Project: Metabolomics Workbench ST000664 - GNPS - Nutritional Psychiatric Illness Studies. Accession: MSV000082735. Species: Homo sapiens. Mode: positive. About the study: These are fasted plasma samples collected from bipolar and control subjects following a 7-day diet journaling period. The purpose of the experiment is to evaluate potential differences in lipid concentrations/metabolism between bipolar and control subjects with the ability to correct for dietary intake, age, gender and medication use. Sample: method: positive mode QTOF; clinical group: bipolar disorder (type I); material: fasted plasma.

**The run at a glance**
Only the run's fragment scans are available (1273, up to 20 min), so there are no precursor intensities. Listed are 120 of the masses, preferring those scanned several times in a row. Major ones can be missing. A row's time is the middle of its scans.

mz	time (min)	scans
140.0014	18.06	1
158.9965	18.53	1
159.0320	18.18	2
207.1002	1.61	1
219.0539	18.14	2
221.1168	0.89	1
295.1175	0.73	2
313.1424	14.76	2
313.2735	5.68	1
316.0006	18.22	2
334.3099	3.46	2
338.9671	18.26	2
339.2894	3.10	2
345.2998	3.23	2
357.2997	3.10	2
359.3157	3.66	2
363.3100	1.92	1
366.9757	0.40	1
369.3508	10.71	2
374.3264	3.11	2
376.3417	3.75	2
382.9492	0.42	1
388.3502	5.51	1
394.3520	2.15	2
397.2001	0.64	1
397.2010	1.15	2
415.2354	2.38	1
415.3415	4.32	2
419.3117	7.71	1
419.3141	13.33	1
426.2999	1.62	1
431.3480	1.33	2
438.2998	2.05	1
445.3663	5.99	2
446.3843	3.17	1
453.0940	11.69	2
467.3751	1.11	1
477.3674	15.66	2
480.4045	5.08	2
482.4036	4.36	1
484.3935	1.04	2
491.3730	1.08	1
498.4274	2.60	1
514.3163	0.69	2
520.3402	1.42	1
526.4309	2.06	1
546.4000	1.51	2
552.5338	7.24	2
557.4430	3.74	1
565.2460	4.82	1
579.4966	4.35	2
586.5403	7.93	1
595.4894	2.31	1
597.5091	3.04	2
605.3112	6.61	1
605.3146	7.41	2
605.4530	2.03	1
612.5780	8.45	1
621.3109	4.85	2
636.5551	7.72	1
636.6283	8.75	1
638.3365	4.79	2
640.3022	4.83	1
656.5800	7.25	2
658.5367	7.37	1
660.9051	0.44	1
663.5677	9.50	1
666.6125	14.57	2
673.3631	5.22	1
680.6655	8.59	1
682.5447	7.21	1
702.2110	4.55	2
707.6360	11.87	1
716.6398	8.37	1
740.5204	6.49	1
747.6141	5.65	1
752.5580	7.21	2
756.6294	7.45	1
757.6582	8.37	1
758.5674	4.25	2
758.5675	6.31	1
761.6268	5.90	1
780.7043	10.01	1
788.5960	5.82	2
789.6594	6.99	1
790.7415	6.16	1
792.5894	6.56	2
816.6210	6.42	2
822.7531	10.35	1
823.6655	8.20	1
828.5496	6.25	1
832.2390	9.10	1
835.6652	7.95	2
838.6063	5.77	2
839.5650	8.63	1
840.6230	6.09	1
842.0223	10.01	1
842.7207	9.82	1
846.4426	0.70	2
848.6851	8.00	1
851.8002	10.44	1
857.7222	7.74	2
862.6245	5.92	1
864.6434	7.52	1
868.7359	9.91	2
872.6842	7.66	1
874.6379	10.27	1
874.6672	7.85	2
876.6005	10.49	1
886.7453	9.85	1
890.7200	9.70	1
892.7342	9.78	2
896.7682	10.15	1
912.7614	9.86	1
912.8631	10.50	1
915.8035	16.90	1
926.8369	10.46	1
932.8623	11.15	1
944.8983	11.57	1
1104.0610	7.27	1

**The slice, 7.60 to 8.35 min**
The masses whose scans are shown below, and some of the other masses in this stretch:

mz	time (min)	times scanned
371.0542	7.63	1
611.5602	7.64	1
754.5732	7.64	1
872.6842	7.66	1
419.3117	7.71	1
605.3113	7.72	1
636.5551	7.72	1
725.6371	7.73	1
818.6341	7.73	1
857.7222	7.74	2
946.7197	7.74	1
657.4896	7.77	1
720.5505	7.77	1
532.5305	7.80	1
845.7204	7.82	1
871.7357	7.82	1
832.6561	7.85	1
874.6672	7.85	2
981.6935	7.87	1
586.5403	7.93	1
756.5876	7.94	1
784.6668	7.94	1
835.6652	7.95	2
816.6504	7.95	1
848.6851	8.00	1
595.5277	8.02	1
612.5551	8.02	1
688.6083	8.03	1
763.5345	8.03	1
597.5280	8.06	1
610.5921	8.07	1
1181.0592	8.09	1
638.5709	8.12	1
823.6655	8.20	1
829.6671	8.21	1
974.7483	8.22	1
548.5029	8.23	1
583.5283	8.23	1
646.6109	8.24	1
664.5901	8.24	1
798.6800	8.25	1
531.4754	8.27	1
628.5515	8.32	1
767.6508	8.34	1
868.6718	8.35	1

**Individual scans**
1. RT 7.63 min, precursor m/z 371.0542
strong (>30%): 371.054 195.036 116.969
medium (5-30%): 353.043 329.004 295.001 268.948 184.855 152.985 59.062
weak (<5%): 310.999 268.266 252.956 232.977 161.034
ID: Likely metal adduct ion.

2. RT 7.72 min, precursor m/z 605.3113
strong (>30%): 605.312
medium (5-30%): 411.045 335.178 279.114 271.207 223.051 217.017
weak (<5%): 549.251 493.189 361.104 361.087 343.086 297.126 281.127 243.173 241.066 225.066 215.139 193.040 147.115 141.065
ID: Likely Bis (2,4-di-tert-butylphenyl) pentaerythritol diphosphite, CC(C)(C)c1ccc(OP2OCC3(CO2)COP(Oc2ccc(C(C)(C)C)cc2C(C)(C)C)OC3)c(C(C)(C)C)c1 or a close isomer (C33H50O6P2, [M+H]+). Class: Benzene and substituted derivatives.
Fragment ions: 605.312: precursor | 549.251: C29H43O6P2+ (loss of C4H8) | 493.189: C25H35O6P2+ (loss of C8H16) | 343.086: C15H21O5P2+ | 335.178: C19H28O3P+ | 279.114: C15H20O3P+ | 271.207: C19H27O+ | 243.173: C17H23O+ | 225.066: C11H14O3P+ | 223.051: C11H12O3P+ | 217.017: C8H11O3P2+
Ranked candidates for C33H50O6P2 [M+H]+: 0.43 Bis (2,4-di-tert-butylphenyl) pentaerythritol diphosphite, CC(C)(C)c1ccc(OP2OCC3(CO2)COP(Oc2ccc(C(C)(C)C)cc2C(C)(C)C)OC3)c(C(C)(C)C)c1 | 0.05 CC(C)Cc1ccc(OP2OCC3(COP(Oc4ccc(C(C)(C)C)cc4CC(C)C)OC3)CO2)c(C(C)(C)C)c1 | 0.05 CC(C)(C)c1cccc(C(C)(C)C)c1OP1OCC2(CO1)COP(Oc1c(C(C)(C)C)cccc1C(C)(C)C)OC2 | 0.04 CC(C)Cc1ccc(OP2COC3(CO2)COP(Oc2ccc(C(C)(C)C)cc2CC(C)C)OC3)c(C(C)(C)C)c1 | 0.43 not listed

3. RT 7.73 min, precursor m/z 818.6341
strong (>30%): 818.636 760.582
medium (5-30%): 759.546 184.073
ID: Best ion formula, uncertain: C47H90NNaO6P+. This ion alone may not settle the call. Much of the strong signal is not assigned to this ion.

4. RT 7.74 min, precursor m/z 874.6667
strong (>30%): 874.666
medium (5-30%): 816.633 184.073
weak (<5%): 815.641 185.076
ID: Best ion formula, uncertain: C52H93NO7P+. A better scan would help confirm this.

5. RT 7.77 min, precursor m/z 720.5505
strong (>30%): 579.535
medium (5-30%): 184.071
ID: Composition C39H79NO8P+; not identified further. Class: Glycerophospholipids.
Fragment ions: 579.535: C37H71O4+ (loss of C2H8NO4P)

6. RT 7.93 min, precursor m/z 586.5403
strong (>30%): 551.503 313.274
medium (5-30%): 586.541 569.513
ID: [M+NH4]+ of DG 16:0_16:0, C35H68O5 (rule-based lipid annotation). The spectrum gives chain length, not branching or attachment site.
Fragment ions: 586.541: precursor | 569.513: C35H69O5+ (loss of NH3) | 551.503: C35H67O4+ (loss of H2O + NH3) | 313.274: C19H37O3+

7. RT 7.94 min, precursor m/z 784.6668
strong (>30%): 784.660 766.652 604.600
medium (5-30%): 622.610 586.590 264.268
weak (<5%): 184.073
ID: C46H90NO8+; most likely C46H89NO8 as [M+H]+. No structure assigned. Class: Sphingolipids.
Fragment ions: 784.660: precursor | 766.652: C46H88NO7+ (loss of H2O) | 622.610: C40H80NO3+ (loss of C6H10O5) | 604.600: C40H78NO2+ (loss of C6H12O6) | 586.590: C40H76NO+ (loss of C6H14O7) | 264.268: C18H34N+

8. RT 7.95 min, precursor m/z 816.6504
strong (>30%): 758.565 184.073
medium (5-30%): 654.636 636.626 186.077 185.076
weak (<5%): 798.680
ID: Fragments are those of a phosphatidylcholine. Mass fits PC 38:1, C46H90NO8P, as [M+H]+. Sum composition; the individual chains are not resolved.
Fragment ions: 758.565: C42H81NO8P+ (loss of C4H10) | 636.626: C41H82NO3+ (loss of C5H9O5P) | 184.073: C5H15NO4P+

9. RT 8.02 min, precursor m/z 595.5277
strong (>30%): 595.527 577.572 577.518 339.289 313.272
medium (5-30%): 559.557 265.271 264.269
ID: C37H71O5+; most likely C37H70O5 as [M+H]+. No structure assigned. Class: Glycerolipids.
Fragment ions: 595.527: precursor | 577.518: C37H69O4+ (loss of H2O) | 339.289: C21H39O3+ | 313.272: C19H37O3+

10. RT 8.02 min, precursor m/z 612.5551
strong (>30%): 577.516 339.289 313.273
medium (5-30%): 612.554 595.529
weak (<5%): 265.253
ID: Elutes with scan 9, and together they fit one molecule, C37H70O5, as [M+H]+ there and [M+NH4]+ here. Level 3: DG 16:0_18:1 | C37H70O5 | [M+NH4]+.
Fragment ions: 612.554: precursor | 595.529: C37H71O5+ (loss of NH3) | 577.516: C37H69O4+ (loss of H2O + NH3) | 339.289: C21H39O3+ | 313.273: C19H37O3+ | 265.253: C18H33O+

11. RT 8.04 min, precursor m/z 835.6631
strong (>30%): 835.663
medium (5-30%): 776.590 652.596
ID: [M+Na]+ of SM 42:2;O2, C47H93N2O6P.
Fragment ions: 835.663: precursor | 776.590: C44H84NNaO6P+ (loss of C3H9N)

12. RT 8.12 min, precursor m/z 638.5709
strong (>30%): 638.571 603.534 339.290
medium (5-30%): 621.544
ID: [M+NH4]+ of DG 18:1_18:1, C39H72O5 (rule-based lipid annotation). Double-bond positions are not determined.
Fragment ions: 638.571: precursor | 621.544: C39H73O5+ (loss of NH3) | 603.534: C39H71O4+ (loss of H2O + NH3) | 339.290: C21H39O3+

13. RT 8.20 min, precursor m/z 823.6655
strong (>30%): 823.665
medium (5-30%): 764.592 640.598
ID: [M+Na]+ of SM 41:1;O2, C46H93N2O6P.
Fragment ions: 823.665: precursor | 764.592: C43H84NNaO6P+ (loss of C3H9N)

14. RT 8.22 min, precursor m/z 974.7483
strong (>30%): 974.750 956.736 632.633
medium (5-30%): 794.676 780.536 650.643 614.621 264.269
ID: C54H104NO13+; most likely C54H103NO13 as [M+H]+. No structure assigned. Class: Sphingolipids.
Fragment ions: 974.750: precursor | 956.736: C54H102NO12+ (loss of H2O) | 794.676: C44H92NO10+ (loss of C10H12O3) | 650.643: C42H84NO3+ | 632.633: C42H82NO2+ | 614.621: C42H80NO+ | 264.269: C18H34N+

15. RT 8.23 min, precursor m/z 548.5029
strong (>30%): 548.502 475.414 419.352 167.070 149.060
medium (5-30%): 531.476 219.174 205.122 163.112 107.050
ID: Composition C35H66NO3+; not identified further. Class: Fatty Acyls.
Fragment ions: 548.502: precursor | 531.476: C35H63O3+ (loss of NH3) | 475.414: C31H55O3+ (loss of C4H11N) | 419.352: C27H47O3+ (loss of C8H19N) | 219.174: C15H23O+ | 205.122: C13H17O2+ | 167.070: C9H11O3+ | 163.112: C11H15O+ | 149.060: C9H9O2+ | 107.050: C7H7O+

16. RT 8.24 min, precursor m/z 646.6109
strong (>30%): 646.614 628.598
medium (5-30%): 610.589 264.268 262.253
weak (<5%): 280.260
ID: Composition C42H80NO3+; not identified further. Class: Sphingolipids.
Fragment ions: 646.614: precursor | 628.598: C42H78NO2+ (loss of H2O) | 610.589: C42H76NO+ (loss of 2 H2O) | 264.268: C18H34N+ | 262.253: C18H32N+

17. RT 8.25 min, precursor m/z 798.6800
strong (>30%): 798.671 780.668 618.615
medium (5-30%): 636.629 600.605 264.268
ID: Ion C47H92NO8+; neutral C47H91NO8, RDBE 3; structure open.
Fragment ions: 780.668: C47H90NO7+ (loss of H2O) | 636.629: C41H82NO3+ (loss of C6H10O5) | 618.615: C41H80NO2+ (loss of C6H12O6) | 600.605: C41H78NO+ (loss of C6H14O7) | 264.268: C18H34N+

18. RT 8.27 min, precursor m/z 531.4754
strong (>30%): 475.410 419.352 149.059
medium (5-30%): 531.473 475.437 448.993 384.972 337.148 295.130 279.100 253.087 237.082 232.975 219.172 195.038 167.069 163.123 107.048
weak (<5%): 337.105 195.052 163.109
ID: Composition C35H63O3+; not identified further. This ion alone may not settle the call.
Fragment ions: 531.473: precursor | 419.352: C27H47O3+ (loss of C8H16) | 167.069: C9H11O3+ | 149.059: C9H9O2+ | 107.048: C7H7O+

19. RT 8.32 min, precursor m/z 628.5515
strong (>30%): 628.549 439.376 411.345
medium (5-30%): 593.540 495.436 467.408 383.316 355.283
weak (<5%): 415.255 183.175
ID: Composition C37H74NO6+; not identified further. Class: Glycerolipids.
Fragment ions: 628.549: precursor | 467.408: C29H55O4+ (loss of C8H19NO2) | 439.376: C27H51O4+ (loss of C10H23NO2) | 411.345: C25H47O4+ | 383.316: C23H43O4+ | 355.283: C21H39O4+ | 183.175: C12H23O+

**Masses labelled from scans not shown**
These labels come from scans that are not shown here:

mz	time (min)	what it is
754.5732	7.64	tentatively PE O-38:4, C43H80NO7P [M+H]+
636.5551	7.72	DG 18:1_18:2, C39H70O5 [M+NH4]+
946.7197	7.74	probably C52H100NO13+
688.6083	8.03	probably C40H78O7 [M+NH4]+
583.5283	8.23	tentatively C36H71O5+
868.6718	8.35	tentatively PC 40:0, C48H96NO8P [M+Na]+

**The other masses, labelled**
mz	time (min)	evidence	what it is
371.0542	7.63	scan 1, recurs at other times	probably a metal adduct ion (perhaps background, or a peak's tail)
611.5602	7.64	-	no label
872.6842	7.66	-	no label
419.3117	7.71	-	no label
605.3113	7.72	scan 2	likely Bis (2,4-di-tert-butylphenyl) pentaerythritol diphosphite or an isomer, C33H50O6P2 [M+H]+, usually a lab contaminant
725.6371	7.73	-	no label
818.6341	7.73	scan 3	tentatively C47H90NNaO6P+ (the spectrum may be mixed)
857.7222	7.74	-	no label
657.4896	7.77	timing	probably [M+K]+ of the molecule that gives 636.5551 (DG 18:1_18:2)
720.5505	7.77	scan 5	C39H79NO8P+
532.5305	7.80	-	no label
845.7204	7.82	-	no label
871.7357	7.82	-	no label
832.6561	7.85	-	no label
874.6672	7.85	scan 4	tentatively C52H93NO7P+
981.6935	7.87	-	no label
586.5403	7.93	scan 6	DG 16:0_16:0, C35H68O5 [M+NH4]+
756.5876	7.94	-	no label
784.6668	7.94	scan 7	probably C46H89NO8 [M+H]+
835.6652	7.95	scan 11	SM 42:2;O2, C47H93N2O6P [M+Na]+
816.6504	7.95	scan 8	PC 38:1, C46H90NO8P [M+H]+
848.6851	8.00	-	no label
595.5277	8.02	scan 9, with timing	probably [M+H]+ of the molecule that gives 612.5551 (DG 16:0_18:1)
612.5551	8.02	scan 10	DG 16:0_18:1, C37H70O5 [M+NH4]+
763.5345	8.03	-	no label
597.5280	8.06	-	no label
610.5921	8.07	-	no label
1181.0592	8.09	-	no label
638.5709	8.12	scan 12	DG 18:1_18:1, C39H72O5 [M+NH4]+
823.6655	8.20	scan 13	SM 41:1;O2, C46H93N2O6P [M+Na]+
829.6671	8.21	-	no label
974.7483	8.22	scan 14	probably C54H103NO13 [M+H]+
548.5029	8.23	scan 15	C35H66NO3+
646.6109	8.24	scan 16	C42H80NO3+
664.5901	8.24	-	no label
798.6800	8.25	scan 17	C47H92NO8+
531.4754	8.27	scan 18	probably C35H63O3+
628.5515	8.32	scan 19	C37H74NO6+
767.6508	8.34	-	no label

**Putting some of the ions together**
- At 7.72 min, 2 masses probably come from one molecule, DG 18:1_18:2 (C39H70O5): 636.5551 [M+NH4]+ and 657.4896 [M+K]+.
- At 8.02 min, 2 masses probably come from one molecule, DG 16:0_18:1 (C37H70O5): 612.5551 [M+NH4]+ and 595.5277 [M+H]+.